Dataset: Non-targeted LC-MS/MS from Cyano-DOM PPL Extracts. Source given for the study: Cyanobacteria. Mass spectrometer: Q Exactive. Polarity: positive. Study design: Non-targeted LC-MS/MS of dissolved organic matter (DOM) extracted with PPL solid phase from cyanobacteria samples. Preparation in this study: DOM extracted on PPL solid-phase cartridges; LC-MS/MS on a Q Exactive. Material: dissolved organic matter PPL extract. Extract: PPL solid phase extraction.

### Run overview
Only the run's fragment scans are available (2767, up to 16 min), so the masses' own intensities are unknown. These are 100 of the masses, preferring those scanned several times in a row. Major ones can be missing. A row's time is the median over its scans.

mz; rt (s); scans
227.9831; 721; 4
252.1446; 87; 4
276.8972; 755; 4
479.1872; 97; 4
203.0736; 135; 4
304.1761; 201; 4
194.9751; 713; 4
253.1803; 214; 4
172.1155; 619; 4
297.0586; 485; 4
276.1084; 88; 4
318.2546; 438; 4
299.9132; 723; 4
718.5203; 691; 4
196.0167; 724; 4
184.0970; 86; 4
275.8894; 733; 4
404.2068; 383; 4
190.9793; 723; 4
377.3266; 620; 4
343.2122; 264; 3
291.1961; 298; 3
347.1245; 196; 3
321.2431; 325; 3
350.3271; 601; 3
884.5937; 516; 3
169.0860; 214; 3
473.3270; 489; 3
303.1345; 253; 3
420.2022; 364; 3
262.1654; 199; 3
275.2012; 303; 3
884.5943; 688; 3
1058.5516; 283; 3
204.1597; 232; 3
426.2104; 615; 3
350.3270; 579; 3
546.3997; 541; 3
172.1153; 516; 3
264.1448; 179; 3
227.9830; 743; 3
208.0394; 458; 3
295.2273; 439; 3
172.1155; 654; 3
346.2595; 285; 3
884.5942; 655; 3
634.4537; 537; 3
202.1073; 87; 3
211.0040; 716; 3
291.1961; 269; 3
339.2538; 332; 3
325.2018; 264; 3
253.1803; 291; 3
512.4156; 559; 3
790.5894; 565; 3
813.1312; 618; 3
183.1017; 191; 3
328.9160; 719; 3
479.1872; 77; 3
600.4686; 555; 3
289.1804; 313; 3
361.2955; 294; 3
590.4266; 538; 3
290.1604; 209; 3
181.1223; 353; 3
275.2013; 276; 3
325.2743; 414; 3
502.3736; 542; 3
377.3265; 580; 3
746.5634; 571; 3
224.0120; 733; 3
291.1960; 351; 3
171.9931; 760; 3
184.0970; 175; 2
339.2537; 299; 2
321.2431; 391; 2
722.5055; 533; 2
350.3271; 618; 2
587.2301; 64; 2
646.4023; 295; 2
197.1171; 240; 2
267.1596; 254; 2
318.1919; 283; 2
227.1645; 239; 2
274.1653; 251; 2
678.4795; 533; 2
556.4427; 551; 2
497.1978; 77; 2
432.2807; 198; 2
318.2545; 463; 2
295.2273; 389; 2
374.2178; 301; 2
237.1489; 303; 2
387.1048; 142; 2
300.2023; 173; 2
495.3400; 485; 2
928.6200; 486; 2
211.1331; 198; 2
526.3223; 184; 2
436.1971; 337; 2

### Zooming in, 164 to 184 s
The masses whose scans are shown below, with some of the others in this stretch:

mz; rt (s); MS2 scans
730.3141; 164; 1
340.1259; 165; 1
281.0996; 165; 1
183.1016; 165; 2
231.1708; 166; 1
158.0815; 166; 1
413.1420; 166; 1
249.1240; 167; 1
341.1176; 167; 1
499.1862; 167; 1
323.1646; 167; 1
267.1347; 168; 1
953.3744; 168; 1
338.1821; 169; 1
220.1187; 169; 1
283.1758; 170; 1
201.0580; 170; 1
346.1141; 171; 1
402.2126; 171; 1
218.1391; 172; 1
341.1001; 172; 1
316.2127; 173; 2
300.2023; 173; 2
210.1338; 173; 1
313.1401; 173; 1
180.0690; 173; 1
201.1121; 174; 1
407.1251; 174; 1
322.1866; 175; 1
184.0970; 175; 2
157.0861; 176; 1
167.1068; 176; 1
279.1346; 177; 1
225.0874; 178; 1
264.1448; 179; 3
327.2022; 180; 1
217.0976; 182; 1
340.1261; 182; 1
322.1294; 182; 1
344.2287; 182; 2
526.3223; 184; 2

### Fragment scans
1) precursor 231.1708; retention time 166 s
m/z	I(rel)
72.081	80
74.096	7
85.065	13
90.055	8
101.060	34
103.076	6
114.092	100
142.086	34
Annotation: C11H23N2O3+; most likely C11H22N2O3 as [M+H]+. No structure assigned. Confidence 0.98. Likely class: Carboxylic acids and derivatives.
Annotated peaks: m/z 142.086 C7H12NO2+ (C4H11NO lost) | m/z 114.092 C6H12NO+ (C5H11NO2 lost) | m/z 103.076 C5H11O2+ (C6H12N2O lost) | m/z 101.060 C5H9O2+ (C6H14N2O lost) | m/z 90.055 C3H8NO2+ (C8H15NO lost) | m/z 85.065 C5H9O+ (C6H14N2O2 lost) | m/z 74.096 C4H12N+ (C7H11NO3 lost) | m/z 72.081 C4H10N+ (C7H13NO3 lost)

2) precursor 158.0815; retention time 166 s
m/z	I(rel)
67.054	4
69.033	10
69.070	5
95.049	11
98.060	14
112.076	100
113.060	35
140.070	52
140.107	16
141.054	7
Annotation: Composition C7H12NO3+; not identified further. Confidence 1.00.
Annotated peaks: m/z 141.054 C7H9O3+ (NH3 lost) | m/z 140.070 C7H10NO2+ (H2O lost) | m/z 113.060 C6H9O2+ (CH3NO lost) | m/z 112.076 C6H10NO+ (CH2O2 lost) | m/z 98.060 C5H8NO+ (C2H4O2 lost) | m/z 95.049 C6H7O+ (CH5NO2 lost) | m/z 69.070 C5H9+ (C2H3NO3 lost) | m/z 69.033 C4H5O+ (C3H7NO2 lost) | m/z 67.054 C5H7+ (C2H5NO3 lost)

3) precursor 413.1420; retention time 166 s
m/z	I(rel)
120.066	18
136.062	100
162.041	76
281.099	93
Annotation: C15H20N6O8, seen as [M+H]+. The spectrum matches N6-Threonylcarbamoyladenosine, CC(O)C(NC(=O)Nc1ncnc2c1ncn2C1OC(CO)C(O)C1O)C(=O)O (MSI level 2). (Nucleosides, nucleotides, and analogues / Purine nucleosides).
Annotated peaks: m/z 281.099 C10H13N6O4+ from *n1cnc2c(NC(=O)NC(C(=O)O)C(C)O)ncnc21 | m/z 162.041 C6H4N5O+ | m/z 136.062 C5H6N5+ protonated adenine | m/z 120.066 C4H10NO3+ from *NC(C(=O)O)C(C)O

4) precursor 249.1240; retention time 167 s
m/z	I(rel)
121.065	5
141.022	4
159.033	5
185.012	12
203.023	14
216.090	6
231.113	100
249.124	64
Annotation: Ion formula probably C13H17N2O3+. Confidence 0.68.
Annotated peaks: m/z 249.124 precursor | m/z 231.113 C13H15N2O2+ (H2O lost) | m/z 121.065 C8H9O+ (C5H8N2O2 lost)

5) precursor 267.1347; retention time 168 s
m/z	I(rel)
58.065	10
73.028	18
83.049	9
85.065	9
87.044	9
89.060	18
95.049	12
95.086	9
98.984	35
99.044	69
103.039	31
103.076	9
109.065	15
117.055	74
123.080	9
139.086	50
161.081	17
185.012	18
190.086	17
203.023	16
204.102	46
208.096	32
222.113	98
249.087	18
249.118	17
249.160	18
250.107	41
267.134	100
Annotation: Composition C13H19N2O4+; not identified further. Confidence 0.93.
Annotated peaks: m/z 267.134 precursor | m/z 250.107 C13H16NO4+ (NH3 lost) | m/z 222.113 C12H16NO3+ (CH3NO lost) | m/z 208.096 C11H14NO3+ (C2H5NO lost) | m/z 204.102 C12H14NO2+ (CH5NO2 lost) | m/z 190.086 C11H12NO2+ (C2H7NO2 lost) | m/z 161.081 C7H13O4+ (C6H6N2 lost) | m/z 139.086 C7H11N2O+ (C6H8O3 lost) | m/z 123.080 C8H11O+ (C5H8N2O3 lost) | m/z 117.055 C5H9O3+ (C8H10N2O lost) | m/z 109.065 C7H9O+ (C6H10N2O3 lost) | m/z 103.076 C5H11O2+ (C8H8N2O2 lost) | m/z 103.039 C4H7O3+ (C9H12N2O lost) | m/z 99.044 C5H7O2+ (C8H12N2O2 lost) | m/z 95.086 C7H11+ (C6H8N2O4 lost) | m/z 95.049 C6H7O+ (C7H12N2O3 lost) | m/z 89.060 C4H9O2+ (C9H10N2O2 lost) | m/z 87.044 C4H7O2+ (C9H12N2O2 lost) | m/z 85.065 C5H9O+ (C8H10N2O3 lost) | m/z 83.049 C5H7O+ (C8H12N2O3 lost) | m/z 73.028 C3H5O2+ (C10H14N2O2 lost) | m/z 58.065 C3H8N+

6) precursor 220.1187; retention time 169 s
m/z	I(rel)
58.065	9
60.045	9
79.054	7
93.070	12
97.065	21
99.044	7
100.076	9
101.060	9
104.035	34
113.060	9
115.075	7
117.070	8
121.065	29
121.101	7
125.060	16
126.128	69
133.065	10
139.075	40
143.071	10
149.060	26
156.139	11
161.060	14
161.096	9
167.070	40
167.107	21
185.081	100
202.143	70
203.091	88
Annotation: Composition C9H18NO5+; not identified further. Confidence 1.00.
Annotated peaks: m/z 203.091 C9H15O5+ (NH3 lost) | m/z 185.081 C9H13O4+ (H2O + NH3 lost) | m/z 167.070 C9H11O3+ (2 H2O + NH3 lost) | m/z 149.060 C9H9O2+ | m/z 143.071 C7H11O3+ (C2H7NO2 lost) | m/z 139.075 C8H11O2+ | m/z 125.060 C7H9O2+ | m/z 121.065 C8H9O+ | m/z 115.075 C6H11O2+ (C3H7NO3 lost) | m/z 113.060 C6H9O2+ (C3H9NO3 lost) | m/z 101.060 C5H9O2+ (C4H9NO3 lost) | m/z 99.044 C5H7O2+ (C4H11NO3 lost) | m/z 97.065 C6H9O+ (C3H9NO4 lost) | m/z 93.070 C7H9+ | m/z 79.054 C6H7+

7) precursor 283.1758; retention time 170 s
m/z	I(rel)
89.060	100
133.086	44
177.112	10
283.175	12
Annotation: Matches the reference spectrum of Hexaethylene glycol. Formula C12H26O7, ion [M+H]+, structure O(CCOCCO)CCOCCOCCOCCO. (Organooxygen compounds).
Annotated peaks: m/z 283.175 precursor | m/z 177.112 C8H17O4+ from *CCOCCOCCOCCO | m/z 133.086 C6H13O3+ from *CCOCCOCCO | m/z 89.060 C4H9O2+ from *CCOCCO

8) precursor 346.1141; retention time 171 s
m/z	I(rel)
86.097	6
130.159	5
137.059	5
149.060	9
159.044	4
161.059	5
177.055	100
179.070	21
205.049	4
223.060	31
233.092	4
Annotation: C14H20NO9+; most likely C14H16O9 as [M+NH4]+. No structure assigned. Confidence 0.95.
Annotated peaks: m/z 223.060 C11H11O5+ (C3H9NO4 lost) | m/z 205.049 C11H9O4+ | m/z 179.070 C10H11O3+ (C4H9NO6 lost) | m/z 177.055 C10H9O3+ (C4H11NO6 lost) | m/z 161.059 C10H9O2+ (C4H11NO7 lost) | m/z 159.044 C10H7O2+ | m/z 149.060 C9H9O2+ (C5H11NO7 lost) | m/z 137.059 C8H9O2+
Possible structures for C14H16O9 [M+NH4]+ (probability): Sephchc, C=C(OC1C=CC(C(=O)CCC(=O)O)C(C(=O)O)C1O)C(=O)O 0.45 | not listed 0.55

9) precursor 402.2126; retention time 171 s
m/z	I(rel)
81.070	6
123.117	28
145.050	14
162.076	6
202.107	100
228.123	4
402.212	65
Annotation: C19H32NO8+; most likely C19H31NO8 as [M+H]+. No structure assigned. Confidence 0.98. Likely class: Carboxylic acids and derivatives.
Annotated peaks: m/z 402.212 precursor | m/z 228.123 C11H18NO4+ (C8H14O4 lost) | m/z 202.107 C9H16NO4+ | m/z 162.076 C6H12NO4+ | m/z 145.050 C6H9O4+ | m/z 123.117 C9H15+ | m/z 81.070 C6H9+
Possible structures for C19H31NO8 [M+H]+ (probability): CC1(C)CC(OC(=O)CCC(=O)O)CC(C)(C)N1CCOC(=O)CCC(=O)O (in silico) 0.22 | not listed 0.78

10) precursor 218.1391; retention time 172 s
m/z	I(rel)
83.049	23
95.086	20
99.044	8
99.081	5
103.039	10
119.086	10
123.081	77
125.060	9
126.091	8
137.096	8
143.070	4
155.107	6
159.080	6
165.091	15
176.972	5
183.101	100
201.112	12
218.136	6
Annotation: Composition C10H20NO4+; not identified further. Confidence 1.00.
Annotated peaks: m/z 218.136 precursor | m/z 201.112 C10H17O4+ (NH3 lost) | m/z 183.101 C10H15O3+ (H2O + NH3 lost) | m/z 165.091 C10H13O2+ (2 H2O + NH3 lost) | m/z 155.107 C9H15O2+ (CH5NO2 lost) | m/z 143.070 C7H11O3+ (C3H9NO lost) | m/z 137.096 C9H13O+ | m/z 125.060 C7H9O2+ | m/z 123.081 C8H11O+ | m/z 119.086 C9H11+ | m/z 103.039 C4H7O3+ (C6H13NO lost) | m/z 99.081 C6H11O+ (C4H9NO3 lost) | m/z 99.044 C5H7O2+ (C5H13NO2 lost) | m/z 95.086 C7H11+ (C3H9NO4 lost) | m/z 83.049 C5H7O+ (C5H13NO3 lost)

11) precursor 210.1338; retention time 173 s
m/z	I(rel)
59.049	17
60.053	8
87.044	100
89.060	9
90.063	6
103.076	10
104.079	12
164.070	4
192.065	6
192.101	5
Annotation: C8H20NO5+; most likely C8H16O5 as [M+NH4]+. No structure assigned. Confidence 0.94.
Annotated peaks: m/z 103.076 C5H11O2+ (C3H9NO3 lost) | m/z 89.060 C4H9O2+ (C4H11NO3 lost) | m/z 87.044 C4H7O2+ | m/z 59.049 C3H7O+ (C5H13NO4 lost)
Possible structures for C8H16O5 [M+NH4]+ (probability): 2-[2-(2-hydroxyethoxy)ethoxy]ethyl acetate, CC(=O)OCCOCCOCCO 0.28 | not listed 0.72

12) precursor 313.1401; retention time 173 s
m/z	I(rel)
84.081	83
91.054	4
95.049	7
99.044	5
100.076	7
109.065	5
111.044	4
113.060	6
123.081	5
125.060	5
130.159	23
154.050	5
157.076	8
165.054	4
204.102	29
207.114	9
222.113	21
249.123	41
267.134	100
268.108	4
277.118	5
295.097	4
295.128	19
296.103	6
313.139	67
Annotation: Composition C14H21N2O6+; not identified further. Confidence 0.96.
Annotated peaks: m/z 313.139 precursor | m/z 295.128 C14H19N2O5+ (H2O lost) | m/z 277.118 C14H17N2O4+ (2 H2O lost) | m/z 267.134 C13H19N2O4+ (CH2O2 lost) | m/z 249.123 C13H17N2O3+ (CH2O2 + H2O lost) | m/z 222.113 C12H16NO3+ (C2H5NO3 lost) | m/z 207.114 C11H15N2O2+ (C3H6O4 lost) | m/z 204.102 C12H14NO2+ (C2H7NO4 lost) | m/z 165.054 C9H9O3+ (C5H12N2O3 lost) | m/z 157.076 C10H9N2+ | m/z 154.050 C7H8NO3+ (C7H13NO3 lost) | m/z 125.060 C7H9O2+ (C7H12N2O4 lost) | m/z 123.081 C8H11O+ (C6H10N2O5 lost) | m/z 113.060 C6H9O2+ | m/z 111.044 C6H7O2+ | m/z 109.065 C7H9O+ | m/z 100.076 C5H10NO+ | m/z 99.044 C5H7O2+ | m/z 95.049 C6H7O+ | m/z 91.054 C7H7+ | m/z 84.081 C5H10N+

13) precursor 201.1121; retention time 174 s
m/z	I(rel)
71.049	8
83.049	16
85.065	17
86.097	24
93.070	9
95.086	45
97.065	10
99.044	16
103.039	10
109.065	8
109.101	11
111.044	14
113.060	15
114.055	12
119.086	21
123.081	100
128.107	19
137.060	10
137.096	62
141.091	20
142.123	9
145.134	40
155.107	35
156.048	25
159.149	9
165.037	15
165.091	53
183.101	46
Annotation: C10H17O4+ fits the precursor's mass; [M+H]+ of C10H16O4. Structure not assigned.
Annotated peaks: m/z 183.101 C10H15O3+ (H2O lost) | m/z 165.091 C10H13O2+ (2 H2O lost) | m/z 155.107 C9H15O2+ (CH2O2 lost) | m/z 141.091 C8H13O2+ (C2H4O2 lost) | m/z 137.096 C9H13O+ (CH2O2 + H2O lost) | m/z 137.060 C8H9O2+ | m/z 123.081 C8H11O+ (C2H6O3 lost) | m/z 119.086 C9H11+ | m/z 113.060 C6H9O2+ (C4H8O2 lost) | m/z 111.044 C6H7O2+ (C4H10O2 lost) | m/z 109.101 C8H13+ (C2H4O4 lost) | m/z 109.065 C7H9O+ (C3H8O3 lost) | m/z 103.039 C4H7O3+ (C6H10O lost) | m/z 99.044 C5H7O2+ (C5H10O2 lost) | m/z 97.065 C6H9O+ (C4H8O3 lost) | m/z 95.086 C7H11+ (C3H6O4 lost) | m/z 93.070 C7H9+ (C3H8O4 lost) | m/z 85.065 C5H9O+ (C5H8O3 lost) | m/z 83.049 C5H7O+ (C5H10O3 lost) | m/z 71.049 C4H7O+ (C6H10O3 lost)

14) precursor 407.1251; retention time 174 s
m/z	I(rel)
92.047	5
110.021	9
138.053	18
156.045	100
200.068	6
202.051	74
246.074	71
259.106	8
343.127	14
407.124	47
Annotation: C17H24N2NaO6S+; most likely C17H24N2O6S as [M+Na]+. No structure assigned. Confidence 0.88. Likely class: Carboxylic acids and derivatives. Another ion of the same compound would help confirm this.
Annotated peaks: m/z 407.124 precursor | m/z 343.127 C16H20N2NaO5+ (CH4OS lost) | m/z 259.106 C12H16N2NaO3+ (C5H8O3S lost) | m/z 246.074 C11H13NNaO4+ (C6H11NO2S lost) | m/z 200.068 C10H11NNaO2+ | m/z 138.053 C5H9NNaO2+ | m/z 110.021 C3H5NNaO2+ | m/z 92.047 C4H7NNa+

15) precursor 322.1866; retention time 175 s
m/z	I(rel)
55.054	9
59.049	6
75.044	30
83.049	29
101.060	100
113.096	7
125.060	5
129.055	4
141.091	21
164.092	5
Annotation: C14H28NO7+; most likely C14H24O7 as [M+NH4]+. No structure assigned. Confidence 0.97.
Annotated peaks: m/z 164.092 C6H14NO4+ (C8H14O3 lost) | m/z 141.091 C8H13O2+ (C6H15NO5 lost) | m/z 129.055 C6H9O3+ (C8H19NO4 lost) | m/z 125.060 C7H9O2+ | m/z 113.096 C7H13O+ | m/z 101.060 C5H9O2+ | m/z 83.049 C5H7O+ | m/z 75.044 C3H7O2+ | m/z 59.049 C3H7O+ | m/z 55.054 C4H7+

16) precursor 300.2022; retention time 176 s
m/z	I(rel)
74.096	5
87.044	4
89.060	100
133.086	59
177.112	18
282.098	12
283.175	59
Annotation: Comes out with scan 7, and the two masses fit one molecule, C12H26O7, as [M+H]+ there and [M+NH4]+ here. Best structure, with high confidence: Hexaethylene glycol, OCCOCCOCCOCCOCCOCCO (C12H26O7, [M+NH4]+). Confidence 0.94. Likely class: Organooxygen compounds.
Annotated peaks: m/z 283.175 C12H27O7+ (NH3 lost) | m/z 133.086 C6H13O3+ from *CCOCCOCCO | m/z 89.060 C4H9O2+ from *CCOCCO | m/z 87.044 C4H7O2+
Possible structures for C12H26O7 [M+NH4]+ (probability): Hexaethylene glycol, OCCOCCOCCOCCOCCOCCO 0.94 | not listed 0.06

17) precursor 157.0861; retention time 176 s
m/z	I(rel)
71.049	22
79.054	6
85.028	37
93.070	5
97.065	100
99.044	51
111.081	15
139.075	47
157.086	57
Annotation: Composition C8H13O3+; not identified further. Confidence 1.00.
Annotated peaks: m/z 157.086 precursor | m/z 139.075 C8H11O2+ (H2O lost) | m/z 111.081 C7H11O+ (CH2O2 lost) | m/z 99.044 C5H7O2+ (C3H6O lost) | m/z 97.065 C6H9O+ (C2H4O2 lost) | m/z 93.070 C7H9+ (CH2O2 + H2O lost) | m/z 85.028 C4H5O2+ (C4H8O lost) | m/z 79.054 C6H7+ (C2H6O3 lost) | m/z 71.049 C4H7O+ (C4H6O2 lost)

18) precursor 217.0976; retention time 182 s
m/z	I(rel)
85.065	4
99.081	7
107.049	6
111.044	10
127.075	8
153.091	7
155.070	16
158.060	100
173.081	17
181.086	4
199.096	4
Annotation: C12H13N2O2+; most likely C12H12N2O2 as [M+H]+. No structure assigned. Confidence 0.81.
Annotated peaks: m/z 158.060 C10H8NO+ (C2H5NO lost) | m/z 111.044 C6H7O2+ (C6H6N2 lost) | m/z 107.049 C7H7O+ (C5H6N2O lost) | m/z 85.065 C5H9O+ (C7H4N2O lost)

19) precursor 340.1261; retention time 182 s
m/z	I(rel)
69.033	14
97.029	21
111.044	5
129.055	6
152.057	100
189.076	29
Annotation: C13H18N5O6+; most likely C13H17N5O6 as [M+H]+. No structure assigned. Confidence 0.99. Likely class: Purine nucleosides.
Annotated peaks: m/z 189.076 C8H13O5+ (C5H5N5O lost) | m/z 152.057 C5H6N5O+ (C8H12O5 lost) | m/z 129.055 C6H9O3+ | m/z 111.044 C6H7O2+ | m/z 97.029 C5H5O2+ | m/z 69.033 C4H5O+

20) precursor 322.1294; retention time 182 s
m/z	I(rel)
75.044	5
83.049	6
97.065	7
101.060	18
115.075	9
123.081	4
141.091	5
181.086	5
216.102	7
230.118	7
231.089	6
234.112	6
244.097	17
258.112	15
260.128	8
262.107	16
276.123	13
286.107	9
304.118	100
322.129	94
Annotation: C16H20NO6+; most likely C16H19NO6 as [M+H]+. No structure assigned. Confidence 0.81.
Annotated peaks: m/z 322.129 precursor | m/z 304.118 C16H18NO5+ (H2O lost) | m/z 286.107 C16H16NO4+ (2 H2O lost) | m/z 276.123 C15H18NO4+ (CH2O2 lost) | m/z 262.107 C14H16NO4+ (C2H4O2 lost) | m/z 260.128 C15H18NO3+ (CH2O3 lost) | m/z 258.112 C15H16NO3+ (CH2O2 + H2O lost) | m/z 244.097 C14H14NO3+ (C2H6O3 lost) | m/z 234.112 C13H16NO3+ (C3H4O3 lost) | m/z 230.118 C14H16NO2+ (C2H4O4 lost) | m/z 216.102 C13H14NO2+ (C3H6O4 lost) | m/z 181.086 C10H13O3+ (C6H7NO3 lost) | m/z 141.091 C8H13O2+ (C8H7NO4 lost) | m/z 123.081 C8H11O+ (C8H9NO5 lost) | m/z 115.075 C6H11O2+ | m/z 101.060 C5H9O2+ | m/z 97.065 C6H9O+ | m/z 83.049 C5H7O+ | m/z 75.044 C3H7O2+

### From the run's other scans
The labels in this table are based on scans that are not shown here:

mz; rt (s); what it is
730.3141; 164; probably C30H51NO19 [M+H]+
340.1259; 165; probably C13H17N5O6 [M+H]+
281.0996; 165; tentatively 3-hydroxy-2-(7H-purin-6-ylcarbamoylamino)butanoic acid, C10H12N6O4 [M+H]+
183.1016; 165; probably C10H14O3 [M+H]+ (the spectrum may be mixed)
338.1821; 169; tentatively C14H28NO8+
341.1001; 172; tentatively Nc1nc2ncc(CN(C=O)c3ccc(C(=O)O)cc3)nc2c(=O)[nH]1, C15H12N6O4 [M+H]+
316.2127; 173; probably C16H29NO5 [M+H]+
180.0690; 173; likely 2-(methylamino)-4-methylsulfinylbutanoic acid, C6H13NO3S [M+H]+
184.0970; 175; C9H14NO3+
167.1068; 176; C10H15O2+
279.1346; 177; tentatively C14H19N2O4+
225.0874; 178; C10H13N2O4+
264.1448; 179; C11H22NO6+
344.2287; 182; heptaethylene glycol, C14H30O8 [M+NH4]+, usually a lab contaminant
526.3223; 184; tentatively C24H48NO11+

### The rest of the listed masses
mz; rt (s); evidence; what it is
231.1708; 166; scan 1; probably C11H22N2O3 [M+H]+
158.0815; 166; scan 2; C7H12NO3+
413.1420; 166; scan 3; putatively N6-Threonylcarbamoyladenosine, C15H20N6O8 [M+H]+
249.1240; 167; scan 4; tentatively C13H17N2O3+
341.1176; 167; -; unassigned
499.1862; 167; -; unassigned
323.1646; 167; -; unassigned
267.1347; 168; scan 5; C13H19N2O4+
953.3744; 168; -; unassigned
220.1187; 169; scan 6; C9H18NO5+
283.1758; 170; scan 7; putatively Hexaethylene glycol, C12H26O7 [M+H]+, usually a lab contaminant
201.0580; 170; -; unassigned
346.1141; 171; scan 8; probably C14H16O9 [M+NH4]+
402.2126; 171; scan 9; probably C19H31NO8 [M+H]+
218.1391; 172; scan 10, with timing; probably [M+NH4]+ of the molecule that gives 201.1121 (C10H16O4)
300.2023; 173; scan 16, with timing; probably [M+NH4]+ of the molecule that gives 283.1758 (putatively Hexaethylene glycol), usually a lab contaminant
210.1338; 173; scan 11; probably C8H16O5 [M+NH4]+
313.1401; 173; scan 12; C14H21N2O6+
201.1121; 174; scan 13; probably C10H16O4 [M+H]+
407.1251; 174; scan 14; probably C17H24N2O6S [M+Na]+
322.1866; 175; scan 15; probably C14H24O7 [M+NH4]+
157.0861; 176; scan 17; C8H13O3+
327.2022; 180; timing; probably [M+H]+ of the molecule that gives 344.2287 (heptaethylene glycol), usually a lab contaminant
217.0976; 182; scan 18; probably C12H12N2O2 [M+H]+
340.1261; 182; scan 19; probably C13H17N5O6 [M+H]+
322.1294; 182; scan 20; probably C16H19NO6 [M+H]+

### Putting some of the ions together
- At 170 s, 2 masses probably come from one molecule, putatively Hexaethylene glycol (C12H26O7), usually a lab contaminant: 283.1758 [M+H]+ and 300.2023 [M+NH4]+.
- At 174 s, 2 masses probably come from one molecule, C10H16O4: 201.1121 [M+H]+ and 218.1391 [M+NH4]+.
- At 182 s, 2 masses probably come from one molecule, heptaethylene glycol (C14H30O8), usually a lab contaminant: 344.2287 [M+NH4]+ and 327.2022 [M+H]+.